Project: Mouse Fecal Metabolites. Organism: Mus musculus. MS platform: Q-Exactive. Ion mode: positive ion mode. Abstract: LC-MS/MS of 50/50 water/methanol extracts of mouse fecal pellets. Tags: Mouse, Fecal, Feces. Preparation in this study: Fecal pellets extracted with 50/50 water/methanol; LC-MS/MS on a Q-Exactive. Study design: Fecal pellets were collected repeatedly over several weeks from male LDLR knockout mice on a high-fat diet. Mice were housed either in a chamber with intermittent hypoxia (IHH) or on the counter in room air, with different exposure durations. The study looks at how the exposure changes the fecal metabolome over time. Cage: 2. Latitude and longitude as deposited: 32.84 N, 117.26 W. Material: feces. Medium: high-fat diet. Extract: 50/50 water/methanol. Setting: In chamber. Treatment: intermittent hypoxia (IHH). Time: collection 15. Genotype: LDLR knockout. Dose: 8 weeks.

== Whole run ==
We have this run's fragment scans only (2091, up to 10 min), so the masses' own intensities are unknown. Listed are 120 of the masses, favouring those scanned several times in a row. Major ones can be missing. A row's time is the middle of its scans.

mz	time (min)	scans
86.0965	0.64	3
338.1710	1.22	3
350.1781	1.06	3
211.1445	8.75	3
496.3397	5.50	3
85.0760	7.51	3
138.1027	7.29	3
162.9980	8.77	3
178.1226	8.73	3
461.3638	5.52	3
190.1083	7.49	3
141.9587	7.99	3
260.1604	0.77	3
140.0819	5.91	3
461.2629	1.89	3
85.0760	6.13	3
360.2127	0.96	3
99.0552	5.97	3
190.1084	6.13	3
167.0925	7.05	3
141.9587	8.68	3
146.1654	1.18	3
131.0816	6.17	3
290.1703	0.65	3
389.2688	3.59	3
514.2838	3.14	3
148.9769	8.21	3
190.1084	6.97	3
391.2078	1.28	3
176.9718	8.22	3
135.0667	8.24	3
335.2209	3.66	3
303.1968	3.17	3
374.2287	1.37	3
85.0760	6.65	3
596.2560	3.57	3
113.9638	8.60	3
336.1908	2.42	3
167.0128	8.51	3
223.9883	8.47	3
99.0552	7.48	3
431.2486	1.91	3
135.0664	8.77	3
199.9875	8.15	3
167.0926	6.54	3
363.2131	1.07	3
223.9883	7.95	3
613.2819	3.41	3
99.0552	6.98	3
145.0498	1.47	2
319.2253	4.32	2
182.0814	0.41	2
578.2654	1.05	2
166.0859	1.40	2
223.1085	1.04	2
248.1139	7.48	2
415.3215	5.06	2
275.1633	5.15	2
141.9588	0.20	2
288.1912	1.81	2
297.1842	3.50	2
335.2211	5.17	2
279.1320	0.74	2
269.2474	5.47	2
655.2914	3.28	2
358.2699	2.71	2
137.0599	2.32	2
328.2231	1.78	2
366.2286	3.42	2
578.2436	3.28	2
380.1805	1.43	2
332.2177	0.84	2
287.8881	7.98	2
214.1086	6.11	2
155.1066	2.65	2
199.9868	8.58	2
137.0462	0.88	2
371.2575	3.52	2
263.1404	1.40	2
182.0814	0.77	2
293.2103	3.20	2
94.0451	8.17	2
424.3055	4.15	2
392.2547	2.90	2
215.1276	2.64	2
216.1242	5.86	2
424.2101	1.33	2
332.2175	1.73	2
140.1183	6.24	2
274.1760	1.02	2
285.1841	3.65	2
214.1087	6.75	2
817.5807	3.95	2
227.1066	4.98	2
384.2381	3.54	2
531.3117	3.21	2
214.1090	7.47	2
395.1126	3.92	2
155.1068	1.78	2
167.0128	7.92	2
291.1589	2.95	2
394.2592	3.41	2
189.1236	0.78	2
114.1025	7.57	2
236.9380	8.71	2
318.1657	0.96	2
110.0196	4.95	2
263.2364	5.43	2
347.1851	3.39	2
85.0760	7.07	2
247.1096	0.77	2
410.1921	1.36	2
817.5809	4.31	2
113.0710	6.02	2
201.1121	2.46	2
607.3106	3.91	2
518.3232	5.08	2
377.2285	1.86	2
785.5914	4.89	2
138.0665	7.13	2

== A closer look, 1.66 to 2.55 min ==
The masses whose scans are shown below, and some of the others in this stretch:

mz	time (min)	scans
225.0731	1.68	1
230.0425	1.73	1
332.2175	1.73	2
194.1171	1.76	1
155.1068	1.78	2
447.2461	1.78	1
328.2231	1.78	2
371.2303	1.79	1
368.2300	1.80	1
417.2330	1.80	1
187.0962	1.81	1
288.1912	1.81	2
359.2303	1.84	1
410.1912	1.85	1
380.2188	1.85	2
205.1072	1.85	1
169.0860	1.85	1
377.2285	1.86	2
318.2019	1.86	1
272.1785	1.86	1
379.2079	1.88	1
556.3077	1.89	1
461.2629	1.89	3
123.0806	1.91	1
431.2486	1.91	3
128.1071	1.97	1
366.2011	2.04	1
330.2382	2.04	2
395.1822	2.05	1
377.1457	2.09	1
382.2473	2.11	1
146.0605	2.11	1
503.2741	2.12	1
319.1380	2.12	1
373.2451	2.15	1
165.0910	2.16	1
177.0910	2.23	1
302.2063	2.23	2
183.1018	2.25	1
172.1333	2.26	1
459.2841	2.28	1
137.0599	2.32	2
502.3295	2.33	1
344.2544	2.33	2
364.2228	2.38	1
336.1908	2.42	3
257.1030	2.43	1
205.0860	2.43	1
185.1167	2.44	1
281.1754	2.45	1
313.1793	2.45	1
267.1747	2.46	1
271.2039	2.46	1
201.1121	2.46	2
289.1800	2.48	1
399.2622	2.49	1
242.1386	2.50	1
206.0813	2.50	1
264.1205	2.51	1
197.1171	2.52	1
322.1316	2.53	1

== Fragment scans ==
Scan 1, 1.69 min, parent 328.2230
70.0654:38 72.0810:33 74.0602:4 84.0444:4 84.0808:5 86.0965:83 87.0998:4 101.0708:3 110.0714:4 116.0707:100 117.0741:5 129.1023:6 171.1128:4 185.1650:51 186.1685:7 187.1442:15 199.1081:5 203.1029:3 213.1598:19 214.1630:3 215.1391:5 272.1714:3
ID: Likely formula C16H29N3O4 ([M+H]+, ion C16H30N3O4+).
Peak assignments: m/z 70.0654 C4H8N+; m/z 72.0810 C4H10N+; m/z 84.0808 C5H10N+; m/z 86.0965 C5H12N+; m/z 116.0707 C5H10NO2+; m/z 129.1023 C6H13N2O+; m/z 171.1128 C8H15N2O2+; m/z 185.1650 C10H21N2O+; m/z 187.1442 C9H19N2O2+; m/z 199.1081 C9H15N2O3+; m/z 213.1598 C11H21N2O2+; m/z 215.1391 C10H19N2O3+
Candidates for C16H29N3O4 [M+H]+, with the chance of each: Ile-Val-Pro, CCC(C)C(N)C(=O)NC(C(=O)N1CCCC1C(=O)O)C(C)C: 0.10; Val-Ile-Pro, CCC(C)C(NC(=O)C(N)C(C)C)C(=O)N1CCCC1C(=O)O: 0.08; Leu-Val-Pro, CC(C)CC(N)C(=O)NC(C(=O)N1CCCC1C(=O)O)C(C)C: 0.06; Val-Leu-Pro, CC(C)CC(NC(=O)C(N)C(C)C)C(=O)N1CCCC1C(=O)O: 0.04; not listed: 0.72

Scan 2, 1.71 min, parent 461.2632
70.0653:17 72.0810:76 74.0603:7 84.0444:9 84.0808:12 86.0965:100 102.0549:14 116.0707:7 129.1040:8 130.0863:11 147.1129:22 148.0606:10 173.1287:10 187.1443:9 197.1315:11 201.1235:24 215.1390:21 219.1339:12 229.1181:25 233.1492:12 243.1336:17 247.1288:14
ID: Likely formula C20H36N4O8 ([M+H]+, ion C20H37N4O8+).
Peak assignments: m/z 70.0653 C4H8N+; m/z 72.0810 C4H10N+; m/z 74.0603 C3H8NO+; m/z 84.0444 C4H6NO+; m/z 84.0808 C5H10N+; m/z 86.0965 C5H12N+; m/z 102.0549 C4H8NO2+; m/z 116.0707 C5H10NO2+; m/z 130.0863 C6H12NO2+; m/z 147.1129 C6H15N2O2+; m/z 148.0606 C5H10NO4+; m/z 173.1287 C8H17N2O2+; m/z 187.1443 C9H19N2O2+; m/z 197.1315 C15H17+; m/z 201.1235 C9H17N2O3+; m/z 215.1390 C10H19N2O3+; m/z 219.1339 C9H19N2O4+; m/z 229.1181 C10H17N2O4+; m/z 233.1492 C10H21N2O4+; m/z 243.1336 C11H19N2O4+; m/z 247.1288 C10H19N2O5+

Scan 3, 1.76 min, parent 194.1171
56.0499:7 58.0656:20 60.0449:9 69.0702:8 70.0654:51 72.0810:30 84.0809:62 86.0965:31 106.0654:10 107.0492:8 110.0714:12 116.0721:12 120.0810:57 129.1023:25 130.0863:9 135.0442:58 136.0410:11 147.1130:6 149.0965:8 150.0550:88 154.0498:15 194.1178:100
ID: Likely formula C11H15NO2 ([M+H]+, ion C11H16NO2+).
Peak assignments: m/z 56.0499 C3H6N+; m/z 58.0656 C3H8N+; m/z 60.0449 C2H6NO+; m/z 69.0702 C5H9+; m/z 70.0654 C4H8N+; m/z 72.0810 C4H10N+; m/z 84.0809 C5H10N+; m/z 86.0965 C5H12N+; m/z 106.0654 C7H8N+ (loss of C4H8O2); m/z 107.0492 C7H7O+ (loss of C4H9NO); m/z 120.0810 C8H10N+ (loss of C3H6O2); m/z 130.0863 C6H12NO2+ (loss of C5H4); m/z 135.0442 C8H7O2+ (loss of C3H9N); m/z 149.0965 C10H13O+ (loss of CH3NO); m/z 150.0550 C8H8NO2+ (loss of C3H8); m/z 194.1178 C11H16NO2+ (precursor)

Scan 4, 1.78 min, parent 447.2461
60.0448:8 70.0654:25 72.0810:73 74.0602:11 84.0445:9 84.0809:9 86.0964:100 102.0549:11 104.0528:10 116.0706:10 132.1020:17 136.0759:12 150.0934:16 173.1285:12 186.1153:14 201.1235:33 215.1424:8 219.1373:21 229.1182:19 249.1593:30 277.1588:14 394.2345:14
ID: Best ion formula, uncertain: C19H35N4O8+. This scan alone may not settle the call.
Peak assignments: m/z 60.0448 C2H6NO+; m/z 70.0654 C4H8N+; m/z 72.0810 C4H10N+; m/z 74.0602 C3H8NO+; m/z 84.0445 C4H6NO+; m/z 84.0809 C5H10N+; m/z 86.0964 C5H12N+; m/z 102.0549 C4H8NO2+; m/z 116.0706 C5H10NO2+; m/z 132.1020 C6H14NO2+; m/z 136.0759 C8H10NO+; m/z 173.1285 C8H17N2O2+; m/z 201.1235 C9H17N2O3+; m/z 215.1424 C15H19O+; m/z 219.1373 C14H19O2+; m/z 229.1182 C10H17N2O4+; m/z 249.1593 C14H21N2O2+

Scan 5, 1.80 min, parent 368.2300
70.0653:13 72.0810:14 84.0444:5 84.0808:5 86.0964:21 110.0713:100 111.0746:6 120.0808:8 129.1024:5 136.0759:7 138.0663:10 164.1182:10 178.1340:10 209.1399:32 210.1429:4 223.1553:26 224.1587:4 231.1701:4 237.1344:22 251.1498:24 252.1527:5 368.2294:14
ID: Likely formula C17H29N5O4 ([M+H]+, ion C17H30N5O4+).
Peak assignments: m/z 70.0653 C4H8N+; m/z 72.0810 C4H10N+; m/z 84.0444 C4H6NO+; m/z 84.0808 C5H10N+; m/z 86.0964 C5H12N+; m/z 110.0713 C5H8N3+; m/z 120.0808 C8H10N+; m/z 129.1024 C6H13N2O+; m/z 136.0759 C8H10NO+; m/z 138.0663 C6H8N3O+; m/z 164.1182 C9H14N3+; m/z 178.1340 C10H16N3+; m/z 209.1399 C10H17N4O+; m/z 223.1553 C11H19N4O+; m/z 231.1701 C11H23N2O3+; m/z 237.1344 C11H17N4O2+; m/z 251.1498 C12H19N4O2+; m/z 368.2294 C17H30N5O4+ (precursor)
Candidates for C17H29N5O4 [M+H]+, with the chance of each: CC(C)CC(NC(=O)C(NC(=O)C(N)Cc1cnc[nH]1)C(C)C)C(=O)O: 0.12; CCC(C)C(NC(=O)C(NC(=O)C(N)Cc1cnc[nH]1)C(C)C)C(=O)O: 0.09; not listed: 0.79

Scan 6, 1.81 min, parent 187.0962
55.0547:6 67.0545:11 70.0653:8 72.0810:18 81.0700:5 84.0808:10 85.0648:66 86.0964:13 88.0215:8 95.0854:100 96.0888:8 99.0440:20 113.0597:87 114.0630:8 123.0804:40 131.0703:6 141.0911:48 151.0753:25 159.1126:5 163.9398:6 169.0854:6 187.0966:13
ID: Precursor ion composition C9H15O4+; no structure assigned.
Peak assignments: m/z 55.0547 C4H7+; m/z 67.0545 C5H7+; m/z 81.0700 C6H9+; m/z 85.0648 C5H9O+; m/z 95.0854 C7H11+ (loss of C2H4O4); m/z 99.0440 C5H7O2+ (loss of C4H8O2); m/z 113.0597 C6H9O2+ (loss of C3H6O2); m/z 123.0804 C8H11O+ (loss of CH2O2 + H2O); m/z 131.0703 C6H11O3+ (loss of C3H4O); m/z 141.0911 C8H13O2+ (loss of CH2O2); m/z 151.0753 C9H11O2+ (loss of 2 H2O); m/z 169.0854 C9H13O3+ (loss of H2O); m/z 187.0966 C9H15O4+ (precursor)

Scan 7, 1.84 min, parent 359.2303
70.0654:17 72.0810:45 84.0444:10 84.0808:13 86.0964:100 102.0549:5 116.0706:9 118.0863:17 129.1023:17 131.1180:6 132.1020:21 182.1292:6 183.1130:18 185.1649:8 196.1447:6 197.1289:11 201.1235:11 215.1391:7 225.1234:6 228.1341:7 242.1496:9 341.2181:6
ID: Tentatively Gln-Val-Leu, CC(C)CC(NC(=O)C(NC(=O)C(N)CCC(N)=O)C(C)C)C(=O)O or a related isomer (C16H30N4O5, [M+H]+).
Peak assignments: m/z 70.0654 C4H8N+; m/z 72.0810 C4H10N+; m/z 84.0444 C4H6NO+; m/z 84.0808 C5H10N+; m/z 86.0964 C5H12N+; m/z 102.0549 C4H8NO2+; m/z 116.0706 C5H10NO2+; m/z 118.0863 C5H12NO2+; m/z 129.1023 C6H13N2O+; m/z 131.1180 C6H15N2O+; m/z 132.1020 C6H14NO2+; m/z 182.1292 C9H16N3O+; m/z 183.1130 C9H15N2O2+; m/z 185.1649 C10H21N2O+; m/z 196.1447 C10H18N3O+; m/z 197.1289 C10H17N2O2+; m/z 201.1235 C9H17N2O3+; m/z 215.1391 C10H19N2O3+; m/z 225.1234 C11H17N2O3+; m/z 228.1341 C10H18N3O3+; m/z 242.1496 C11H20N3O3+; m/z 341.2181 C16H29N4O4+ (loss of H2O)
Candidates for C16H30N4O5 [M+H]+, with the chance of each: Gln-Val-Leu, CC(C)CC(NC(=O)C(NC(=O)C(N)CCC(N)=O)C(C)C)C(=O)O: 0.33; Gln-Val-Ile, CCC(C)C(NC(=O)C(NC(=O)C(N)CCC(N)=O)C(C)C)C(=O)O: 0.12; not listed: 0.55

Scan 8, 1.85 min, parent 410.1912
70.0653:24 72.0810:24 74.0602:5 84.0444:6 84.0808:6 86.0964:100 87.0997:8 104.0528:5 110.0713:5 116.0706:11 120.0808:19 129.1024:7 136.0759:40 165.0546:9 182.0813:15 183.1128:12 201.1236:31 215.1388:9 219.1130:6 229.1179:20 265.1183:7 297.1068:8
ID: Tentatively Ile-Asp-Tyr, CCC(C)C(N)C(=O)NC(CC(=O)O)C(=O)NC(Cc1ccc(O)cc1)C(=O)O or a related isomer (C19H27N3O7, [M+H]+). Likely class: Polypeptides.
Peak assignments: m/z 70.0653 C4H8N+; m/z 72.0810 C4H10N+; m/z 74.0602 C3H8NO+; m/z 84.0444 C4H6NO+; m/z 84.0808 C5H10N+; m/z 86.0964 C5H12N+; m/z 110.0713 C5H8N3+; m/z 116.0706 C5H10NO2+; m/z 120.0808 C8H10N+; m/z 129.1024 C6H13N2O+; m/z 136.0759 C8H10NO+; m/z 165.0546 C9H9O3+; m/z 182.0813 C9H12NO3+; m/z 183.1128 C9H15N2O2+; m/z 201.1236 C9H17N2O3+; m/z 215.1388 C10H19N2O3+; m/z 219.1130 C12H15N2O2+; m/z 229.1179 C10H17N2O4+; m/z 265.1183 C13H17N2O4+; m/z 297.1068 C13H17N2O6+
Candidates for C19H27N3O7 [M+H]+, with the chance of each: Ile-Asp-Tyr, CCC(C)C(N)C(=O)NC(CC(=O)O)C(=O)NC(Cc1ccc(O)cc1)C(=O)O: 0.37; Leu-Asp-Tyr, CC(C)CC(N)C(=O)NC(CC(=O)O)C(=O)NC(Cc1ccc(O)cc1)C(=O)O: 0.08; not listed: 0.55

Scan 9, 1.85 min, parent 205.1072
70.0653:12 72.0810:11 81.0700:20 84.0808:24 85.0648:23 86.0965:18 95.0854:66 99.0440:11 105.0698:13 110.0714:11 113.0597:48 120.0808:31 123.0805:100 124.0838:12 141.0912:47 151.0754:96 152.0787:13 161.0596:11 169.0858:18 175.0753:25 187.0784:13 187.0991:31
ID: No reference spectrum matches. No formula scored well. Mass differences fit 2 H2O to 169.0858, 3 H2O to 151.0754, CH2O2 + H2O to 141.0912. Fragments with one fitting formula: 120.0808 C8H10N+, 95.0854 C7H11+, 86.0965 C5H12N+, 84.0808 C5H10N+, 81.0700 C6H9+, 72.0810 C4H10N+, 70.0653 C4H8N+. Commonly read as 120.0808 (phenylalanine immonium), 86.0965 (leucine or isoleucine immonium), 84.0808 (lysine or pipecolate immonium), though other structures fit.

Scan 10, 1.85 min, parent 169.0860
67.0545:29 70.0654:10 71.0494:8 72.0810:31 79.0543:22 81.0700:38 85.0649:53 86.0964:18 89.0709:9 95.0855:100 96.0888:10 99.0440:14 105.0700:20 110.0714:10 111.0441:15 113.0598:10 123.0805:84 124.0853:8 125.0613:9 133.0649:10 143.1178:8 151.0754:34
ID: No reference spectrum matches. No formula scored well. Mass differences fit H2O to 151.0754, CH2O2 to 123.0805, CH2O2 + H2O to 105.0700, C2H2O3 to 95.0855. Fragments with one fitting formula: 105.0700 C8H9+, 95.0855 C7H11+, 89.0709 C3H9N2O+, 81.0700 C6H9+, 79.0543 C6H7+, 67.0545 C5H7+.

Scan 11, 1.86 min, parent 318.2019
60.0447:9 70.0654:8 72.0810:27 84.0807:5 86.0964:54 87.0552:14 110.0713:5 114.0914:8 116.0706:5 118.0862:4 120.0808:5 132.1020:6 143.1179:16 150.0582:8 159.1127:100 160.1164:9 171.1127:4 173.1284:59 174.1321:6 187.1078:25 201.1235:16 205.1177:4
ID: Likely formula C14H27N3O5 ([M+H]+, ion C14H28N3O5+). Likely class: Carboxylic acids and derivatives.
Peak assignments: m/z 60.0447 C2H6NO+; m/z 70.0654 C4H8N+; m/z 72.0810 C4H10N+; m/z 84.0807 C5H10N+; m/z 86.0964 C5H12N+; m/z 87.0552 C3H7N2O+; m/z 110.0713 C5H8N3+; m/z 114.0914 C6H12NO+; m/z 116.0706 C5H10NO2+; m/z 118.0862 C5H12NO2+; m/z 120.0808 C8H10N+; m/z 132.1020 C6H14NO2+; m/z 143.1179 C7H15N2O+; m/z 159.1127 C7H15N2O2+; m/z 171.1127 C8H15N2O2+; m/z 173.1284 C8H17N2O2+; m/z 187.1078 C8H15N2O3+; m/z 201.1235 C9H17N2O3+; m/z 205.1177 C8H17N2O4+
Candidates for C14H27N3O5 [M+H]+, with the chance of each: Ser-Val-Ile, CCC(C)C(NC(=O)C(NC(=O)C(N)CO)C(C)C)C(=O)O: 0.20; Ser-Val-Leu, CC(C)CC(NC(=O)C(NC(=O)C(N)CO)C(C)C)C(=O)O: 0.15; Ser-Leu-Val, CC(C)CC(NC(=O)C(N)CO)C(=O)NC(C(=O)O)C(C)C: 0.07; not listed: 0.58

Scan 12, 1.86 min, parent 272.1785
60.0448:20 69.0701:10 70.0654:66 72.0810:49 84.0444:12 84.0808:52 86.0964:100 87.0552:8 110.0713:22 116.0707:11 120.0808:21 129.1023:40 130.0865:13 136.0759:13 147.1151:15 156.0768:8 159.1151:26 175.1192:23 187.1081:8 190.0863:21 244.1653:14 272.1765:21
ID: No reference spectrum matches. No formula scored well. Fragments with one fitting formula: 87.0552 C3H7N2O+, 86.0964 C5H12N+, 84.0808 C5H10N+, 84.0444 C4H6NO+, 72.0810 C4H10N+, 70.0654 C4H8N+, 69.0701 C5H9+, 60.0448 C2H6NO+. Commonly read as 86.0964 (leucine or isoleucine immonium), 84.0808 (lysine or pipecolate immonium), 70.0654 (proline immonium), though other structures fit.

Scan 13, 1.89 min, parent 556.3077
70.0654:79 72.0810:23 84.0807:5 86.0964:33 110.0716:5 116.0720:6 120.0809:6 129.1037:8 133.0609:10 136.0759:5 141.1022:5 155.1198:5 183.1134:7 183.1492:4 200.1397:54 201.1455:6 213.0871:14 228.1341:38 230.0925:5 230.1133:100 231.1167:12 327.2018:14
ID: Likely formula C24H41N7O8 ([M+H]+, ion C24H42N7O8+).
Peak assignments: m/z 70.0654 C4H8N+; m/z 72.0810 C4H10N+; m/z 84.0807 C5H10N+; m/z 86.0964 C5H12N+; m/z 110.0716 C5H8N3+; m/z 120.0809 C8H10N+; m/z 133.0609 C4H9N2O3+; m/z 136.0759 C8H10NO+; m/z 141.1022 C7H13N2O+; m/z 183.1134 C9H15N2O2+; m/z 183.1492 C10H19N2O+; m/z 200.1397 C9H18N3O2+; m/z 228.1341 C10H18N3O3+; m/z 230.0925 C12H12N3O2+
Candidates for C24H41N7O8 [M+H]+, with the chance of each: CCC(C)C(NC(=O)C(N)CC(N)=O)C(=O)NC(C(=O)N1CCCC1C(=O)NC(CC(N)=O)C(=O)O)C(C)C (in silico): 0.12; CC(C)CC(NC(=O)C(N)CC(N)=O)C(=O)NC(C(=O)N1CCCC1C(=O)NC(CC(N)=O)C(=O)O)C(C)C (in silico): 0.03; not listed: 0.85

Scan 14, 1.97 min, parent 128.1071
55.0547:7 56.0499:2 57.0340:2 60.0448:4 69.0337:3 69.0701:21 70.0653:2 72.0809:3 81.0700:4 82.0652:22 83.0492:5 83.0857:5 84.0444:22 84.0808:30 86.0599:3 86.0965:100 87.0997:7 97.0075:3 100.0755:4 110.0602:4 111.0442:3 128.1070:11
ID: The ion is C7H14NO+.
Peak assignments: m/z 55.0547 C4H7+ (loss of C3H7NO); m/z 69.0701 C5H9+ (loss of C2H5NO); m/z 82.0652 C5H8N+ (loss of C2H6O); m/z 83.0492 C5H7O+ (loss of C2H7N); m/z 83.0857 C6H11+ (loss of CH3NO); m/z 84.0444 C4H6NO+ (loss of C3H8); m/z 84.0808 C5H10N+ (loss of C2H4O); m/z 86.0965 C5H12N+ (loss of C2H2O); m/z 128.1070 C7H14NO+ (precursor)
Candidates, with the chance of each: 1-acetylpiperidine, CC(=O)N1CCCCC1 as [M+H]+: 0.18; 3-Amino-5-methylhexanoic acid, CC(C)CC(N)CC(=O)O as [M+H-H2O]+: 0.04; not listed: 0.78

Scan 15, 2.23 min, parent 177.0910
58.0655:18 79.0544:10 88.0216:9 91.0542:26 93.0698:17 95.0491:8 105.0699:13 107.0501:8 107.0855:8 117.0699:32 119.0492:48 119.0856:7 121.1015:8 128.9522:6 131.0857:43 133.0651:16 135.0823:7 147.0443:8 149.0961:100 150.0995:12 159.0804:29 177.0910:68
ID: The ion is C11H13O2+.
Peak assignments: m/z 79.0544 C6H7+ (loss of C5H6O2); m/z 91.0542 C7H7+ (loss of C4H6O2); m/z 93.0698 C7H9+ (loss of C4H4O2); m/z 95.0491 C6H7O+ (loss of C5H6O); m/z 105.0699 C8H9+ (loss of C3H4O2); m/z 107.0501 C7H7O+ (loss of C4H6O); m/z 107.0855 C8H11+ (loss of C3H2O2); m/z 117.0699 C9H9+ (loss of C2H4O2); m/z 119.0492 C8H7O+ (loss of C3H6O); m/z 119.0856 C9H11+ (loss of C2H2O2); m/z 121.1015 C9H13+ (loss of C2O2); m/z 131.0857 C10H11+ (loss of CH2O2); m/z 133.0651 C9H9O+ (loss of C2H4O); m/z 147.0443 C9H7O2+ (loss of C2H6); m/z 149.0961 C10H13O+ (loss of CO); m/z 159.0804 C11H11O+ (loss of H2O); m/z 177.0910 C11H13O2+ (precursor)

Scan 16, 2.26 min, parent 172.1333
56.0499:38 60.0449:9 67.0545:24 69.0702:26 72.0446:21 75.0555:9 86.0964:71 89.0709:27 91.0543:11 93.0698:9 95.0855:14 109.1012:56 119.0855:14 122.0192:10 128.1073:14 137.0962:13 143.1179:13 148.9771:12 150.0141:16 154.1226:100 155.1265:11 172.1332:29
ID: The ion is C9H18NO2+.
Peak assignments: m/z 56.0499 C3H6N+; m/z 60.0449 C2H6NO+; m/z 67.0545 C5H7+; m/z 69.0702 C5H9+; m/z 72.0446 C3H6NO+; m/z 86.0964 C5H12N+ (loss of C4H6O2); m/z 91.0543 C7H7+; m/z 93.0698 C7H9+; m/z 95.0855 C7H11+ (loss of C2H7NO2); m/z 109.1012 C8H13+ (loss of CH5NO2); m/z 119.0855 C9H11+ (loss of 2 H2O + NH3); m/z 128.1073 C7H14NO+ (loss of C2H4O); m/z 137.0962 C9H13O+ (loss of H2O + NH3); m/z 154.1226 C9H16NO+ (loss of H2O); m/z 172.1332 C9H18NO2+ (precursor)

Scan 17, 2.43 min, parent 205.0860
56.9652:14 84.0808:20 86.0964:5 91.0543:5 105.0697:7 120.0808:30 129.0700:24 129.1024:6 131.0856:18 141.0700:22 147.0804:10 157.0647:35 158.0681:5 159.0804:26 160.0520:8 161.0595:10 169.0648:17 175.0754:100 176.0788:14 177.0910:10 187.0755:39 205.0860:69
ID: Formula only (level 4): ion C12H13O3+; adduct uncertain.
Peak assignments: m/z 91.0543 C7H7+; m/z 105.0697 C8H9+; m/z 129.0700 C10H9+ (loss of C2H4O3); m/z 131.0856 C10H11+ (loss of C2H2O3); m/z 141.0700 C11H9+ (loss of CH2O2 + H2O); m/z 147.0804 C10H11O+ (loss of C2H2O2); m/z 157.0647 C11H9O+ (loss of CH4O2); m/z 159.0804 C11H11O+ (loss of CH2O2); m/z 161.0595 C10H9O2+ (loss of C2H4O); m/z 169.0648 C12H9O+ (loss of 2 H2O); m/z 175.0754 C11H11O2+ (loss of CH2O); m/z 177.0910 C11H13O2+ (loss of CO); m/z 187.0755 C12H11O2+ (loss of H2O)

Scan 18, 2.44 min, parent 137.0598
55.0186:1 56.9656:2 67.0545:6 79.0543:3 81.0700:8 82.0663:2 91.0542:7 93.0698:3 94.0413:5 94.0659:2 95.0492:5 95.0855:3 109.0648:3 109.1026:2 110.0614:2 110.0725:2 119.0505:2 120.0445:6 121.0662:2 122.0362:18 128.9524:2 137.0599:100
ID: The ion is C8H9O2+.
Peak assignments: m/z 55.0186 C3H3O+ (loss of C5H6O); m/z 67.0545 C5H7+ (loss of C3H2O2); m/z 79.0543 C6H7+ (loss of C2H2O2); m/z 81.0700 C6H9+ (loss of C2O2); m/z 91.0542 C7H7+ (loss of CH2O2); m/z 93.0698 C7H9+ (loss of CO2); m/z 95.0492 C6H7O+ (loss of C2H2O); m/z 109.0648 C7H9O+ (loss of CO); m/z 137.0599 C8H9O2+ (precursor)

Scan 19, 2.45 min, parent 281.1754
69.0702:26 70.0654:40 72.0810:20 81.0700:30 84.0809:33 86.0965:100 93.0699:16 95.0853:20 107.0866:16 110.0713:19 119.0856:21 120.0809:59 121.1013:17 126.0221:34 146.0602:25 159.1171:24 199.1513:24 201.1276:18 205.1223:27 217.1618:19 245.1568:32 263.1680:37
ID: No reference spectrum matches. Formula candidates: C17H21N4+ 0.21. Fragments with one fitting formula: 159.1171 C12H15+, 121.1013 C9H13+, 120.0809 C8H10N+, 119.0856 C9H11+, 107.0866 C8H11+, 95.0853 C7H11+, 93.0699 C7H9+, 86.0965 C5H12N+, 84.0809 C5H10N+, 81.0700 C6H9+, 72.0810 C4H10N+, 70.0654 C4H8N+, 69.0702 C5H9+. Commonly read as 120.0809 (phenylalanine immonium), 86.0965 (leucine or isoleucine immonium), 84.0809 (lysine or pipecolate immonium), though other structures fit.

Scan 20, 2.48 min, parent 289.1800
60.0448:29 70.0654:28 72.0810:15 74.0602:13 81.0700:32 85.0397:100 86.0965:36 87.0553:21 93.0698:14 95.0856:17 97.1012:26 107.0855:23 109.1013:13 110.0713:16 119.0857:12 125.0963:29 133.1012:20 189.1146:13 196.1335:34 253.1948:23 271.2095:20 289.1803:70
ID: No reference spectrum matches. No formula scored well. Fragments with one fitting formula: 133.1012 C10H13+, 119.0857 C9H11+, 109.1013 C8H13+, 107.0855 C8H11+, 97.1012 C7H13+, 95.0856 C7H11+, 93.0698 C7H9+, 87.0553 C3H7N2O+, 86.0965 C5H12N+, 85.0397 C3H5N2O+, 81.0700 C6H9+, 74.0602 C3H8NO+, 72.0810 C4H10N+, 70.0654 C4H8N+, 60.0448 C2H6NO+. Commonly read as 86.0965 (leucine or isoleucine immonium), 70.0654 (proline immonium), though other structures fit.

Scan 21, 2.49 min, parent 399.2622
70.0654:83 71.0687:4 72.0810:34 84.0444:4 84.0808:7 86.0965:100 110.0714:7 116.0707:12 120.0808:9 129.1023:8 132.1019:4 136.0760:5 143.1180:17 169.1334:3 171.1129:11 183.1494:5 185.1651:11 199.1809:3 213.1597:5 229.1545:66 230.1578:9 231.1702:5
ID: Likely formula C19H34N4O5 ([M+H]+, ion C19H35N4O5+).
Peak assignments: m/z 70.0654 C4H8N+; m/z 72.0810 C4H10N+; m/z 84.0444 C4H6NO+; m/z 84.0808 C5H10N+; m/z 86.0965 C5H12N+; m/z 110.0714 C5H8N3+; m/z 116.0707 C5H10NO2+; m/z 120.0808 C8H10N+; m/z 129.1023 C6H13N2O+; m/z 132.1019 C6H14NO2+; m/z 136.0760 C8H10NO+; m/z 143.1180 C7H15N2O+; m/z 171.1129 C8H15N2O2+; m/z 183.1494 C10H19N2O+; m/z 185.1651 C10H21N2O+; m/z 213.1597 C11H21N2O2+; m/z 229.1545 C11H21N2O3+; m/z 231.1702 C11H23N2O3+
Candidates for C19H34N4O5 [M+H]+, with the chance of each: CCC(C)C(NC(=O)CN)C(=O)NC(C(=O)N1CCCC1C(=O)O)C(C)CC (in silico): 0.07; CCC(C)C(NC(=O)CN)C(=O)NC(CC(C)C)C(=O)N1CCCC1C(=O)O (in silico): 0.06; not listed: 0.87

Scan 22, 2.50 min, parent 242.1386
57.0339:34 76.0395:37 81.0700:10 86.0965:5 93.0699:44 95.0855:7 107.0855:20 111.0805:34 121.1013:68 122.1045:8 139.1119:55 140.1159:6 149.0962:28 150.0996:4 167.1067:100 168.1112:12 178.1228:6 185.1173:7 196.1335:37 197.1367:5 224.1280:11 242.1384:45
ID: The ion is C12H20NO4+.
Peak assignments: m/z 57.0339 C3H5O+; m/z 76.0395 C2H6NO2+; m/z 81.0700 C6H9+; m/z 86.0965 C5H12N+; m/z 93.0699 C7H9+; m/z 95.0855 C7H11+; m/z 107.0855 C8H11+; m/z 111.0805 C7H11O+; m/z 121.1013 C9H13+; m/z 139.1119 C9H15O+; m/z 149.0962 C10H13O+ (loss of C2H7NO3); m/z 167.1067 C10H15O2+ (loss of C2H5NO2); m/z 178.1228 C11H16NO+ (loss of CH2O2 + H2O); m/z 185.1173 C10H17O3+ (loss of C2H3NO); m/z 196.1335 C11H18NO2+ (loss of CH2O2); m/z 224.1280 C12H18NO3+ (loss of H2O); m/z 242.1384 C12H20NO4+ (precursor)

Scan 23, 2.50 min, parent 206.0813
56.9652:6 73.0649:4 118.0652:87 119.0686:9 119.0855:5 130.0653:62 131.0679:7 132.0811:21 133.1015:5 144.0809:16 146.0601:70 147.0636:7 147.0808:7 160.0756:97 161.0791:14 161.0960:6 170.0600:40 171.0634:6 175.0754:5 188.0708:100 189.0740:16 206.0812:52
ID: Level 2: Indolelactic acid | C11H11NO3 | [M+H]+ | O=C(O)C(O)Cc1c[nH]c2ccccc12 No standard was run, so an isomer is possible.
Peak assignments: m/z 118.0652 C8H8N+ from *c1c[nH]c2ccccc12; m/z 130.0653 C9H8N+ indolylmethyl (quinolinium); m/z 132.0811 C9H10N+ from *Cc1c[nH]c2ccccc12; m/z 144.0809 C10H10N+ (loss of CH2O3); m/z 146.0601 C9H8NO+ (loss of C2H4O2); m/z 160.0756 C10H10NO+ (loss of CH2O2); m/z 170.0600 C11H8NO+ (loss of 2 H2O); m/z 188.0708 C11H10NO2+ (loss of H2O); m/z 206.0812 C11H12NO3+ (precursor)

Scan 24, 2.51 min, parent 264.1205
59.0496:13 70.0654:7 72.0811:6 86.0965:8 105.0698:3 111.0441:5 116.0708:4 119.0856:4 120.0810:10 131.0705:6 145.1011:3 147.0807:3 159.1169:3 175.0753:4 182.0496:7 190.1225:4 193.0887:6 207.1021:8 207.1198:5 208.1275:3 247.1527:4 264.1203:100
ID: The ion is C12H19NNaO4+. Likely class: Carboxylic acids and derivatives. Another ion of the same compound would help confirm this.
Peak assignments: m/z 59.0496 C3H7O+; m/z 70.0654 C4H8N+; m/z 72.0811 C4H10N+; m/z 86.0965 C5H12N+; m/z 105.0698 C8H9+; m/z 111.0441 C6H7O2+; m/z 116.0708 C5H10NO2+; m/z 119.0856 C9H11+; m/z 120.0810 C8H10N+; m/z 131.0705 C6H11O3+; m/z 145.1011 C11H13+; m/z 147.0807 C10H11O+; m/z 175.0753 C11H11O2+; m/z 190.1225 C12H16NO+; m/z 207.1021 C12H15O3+; m/z 264.1203 C12H19NNaO4+ (precursor)

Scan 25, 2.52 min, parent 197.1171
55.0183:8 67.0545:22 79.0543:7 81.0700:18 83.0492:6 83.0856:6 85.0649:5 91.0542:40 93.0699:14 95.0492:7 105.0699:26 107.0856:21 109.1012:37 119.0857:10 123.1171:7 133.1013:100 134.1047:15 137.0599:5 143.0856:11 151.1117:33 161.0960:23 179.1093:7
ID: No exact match. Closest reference: Lychnopholic acid, C=C1CCC=C(C(=O)O)CC(O)C2C1CC2(C)C ([M+H]+ 251.1642), shifted by -54.0470 (-C4H6). That gives C11H16O3 ([M+H]+). The scaffold is a hypothesis.
Peak assignments: m/z 67.0545 C5H7+; m/z 79.0543 C6H7+; m/z 91.0542 C7H7+; m/z 93.0699 C7H9+; m/z 95.0492 C6H7O+; m/z 105.0699 C8H9+ (loss of C3H8O3); m/z 107.0856 C8H11+ (loss of C3H6O3); m/z 109.1012 C8H13+ (loss of C3H4O3); m/z 119.0857 C9H11+ (loss of C2H6O3); m/z 123.1171 C9H15+ (loss of C2H2O3); m/z 133.1013 C10H13+ (loss of CH2O2 + H2O); m/z 137.0599 C8H9O2+ (loss of C3H8O); m/z 143.0856 C11H11+ (loss of 3 H2O); m/z 151.1117 C10H15O+ (loss of CH2O2); m/z 161.0960 C11H13O+ (loss of 2 H2O)

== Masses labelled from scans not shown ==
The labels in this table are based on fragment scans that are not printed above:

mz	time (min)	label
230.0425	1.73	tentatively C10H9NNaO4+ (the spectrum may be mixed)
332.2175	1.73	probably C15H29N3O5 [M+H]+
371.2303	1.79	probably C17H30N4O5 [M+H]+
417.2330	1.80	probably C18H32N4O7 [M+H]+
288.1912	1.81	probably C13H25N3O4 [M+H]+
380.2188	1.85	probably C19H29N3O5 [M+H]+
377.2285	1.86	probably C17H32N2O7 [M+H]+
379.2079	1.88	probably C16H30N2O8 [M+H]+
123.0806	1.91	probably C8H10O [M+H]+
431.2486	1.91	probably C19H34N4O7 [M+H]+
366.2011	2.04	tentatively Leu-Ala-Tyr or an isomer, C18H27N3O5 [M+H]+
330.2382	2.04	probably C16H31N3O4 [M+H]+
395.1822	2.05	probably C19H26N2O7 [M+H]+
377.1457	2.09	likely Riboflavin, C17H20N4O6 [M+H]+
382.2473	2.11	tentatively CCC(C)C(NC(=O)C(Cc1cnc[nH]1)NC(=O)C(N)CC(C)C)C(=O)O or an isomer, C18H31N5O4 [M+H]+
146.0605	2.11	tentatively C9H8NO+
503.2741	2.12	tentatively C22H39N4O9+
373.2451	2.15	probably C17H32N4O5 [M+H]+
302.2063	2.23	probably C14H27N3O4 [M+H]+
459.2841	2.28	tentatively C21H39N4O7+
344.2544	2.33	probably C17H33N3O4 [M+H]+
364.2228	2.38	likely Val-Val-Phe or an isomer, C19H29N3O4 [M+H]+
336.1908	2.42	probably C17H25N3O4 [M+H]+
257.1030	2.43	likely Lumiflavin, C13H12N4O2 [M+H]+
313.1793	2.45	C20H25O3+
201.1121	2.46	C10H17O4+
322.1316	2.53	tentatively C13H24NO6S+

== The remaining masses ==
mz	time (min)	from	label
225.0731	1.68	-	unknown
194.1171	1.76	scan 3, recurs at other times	probably C11H15NO2 [M+H]+ (perhaps background, or a peak's tail)
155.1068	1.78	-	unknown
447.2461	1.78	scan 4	tentatively C19H35N4O8+
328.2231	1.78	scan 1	probably C16H29N3O4 [M+H]+
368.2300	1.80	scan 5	probably C17H29N5O4 [M+H]+
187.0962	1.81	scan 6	C9H15O4+
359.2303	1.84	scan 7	tentatively Gln-Val-Leu or an isomer, C16H30N4O5 [M+H]+
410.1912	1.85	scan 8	tentatively Ile-Asp-Tyr or an isomer, C19H27N3O7 [M+H]+
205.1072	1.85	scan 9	unknown
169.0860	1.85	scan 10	unknown
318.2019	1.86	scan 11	probably C14H27N3O5 [M+H]+
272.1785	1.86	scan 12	unknown
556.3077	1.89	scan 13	probably C24H41N7O8 [M+H]+
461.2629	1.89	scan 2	probably C20H36N4O8 [M+H]+
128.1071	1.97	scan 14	C7H14NO+
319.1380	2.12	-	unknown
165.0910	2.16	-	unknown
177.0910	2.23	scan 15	C11H13O2+
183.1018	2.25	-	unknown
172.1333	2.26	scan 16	C9H18NO2+
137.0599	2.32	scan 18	C8H9O2+
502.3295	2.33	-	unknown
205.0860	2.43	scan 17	C12H13O3+
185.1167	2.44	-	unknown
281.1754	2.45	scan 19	unknown
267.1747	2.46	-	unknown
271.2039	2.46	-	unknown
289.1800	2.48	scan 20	unknown
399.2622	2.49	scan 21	probably C19H34N4O5 [M+H]+
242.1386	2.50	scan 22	C12H20NO4+
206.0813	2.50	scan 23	putatively Indolelactic acid, C11H11NO3 [M+H]+
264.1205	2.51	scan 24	probably C12H19NNaO4+
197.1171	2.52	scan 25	probably C11H16O3 [M+H]+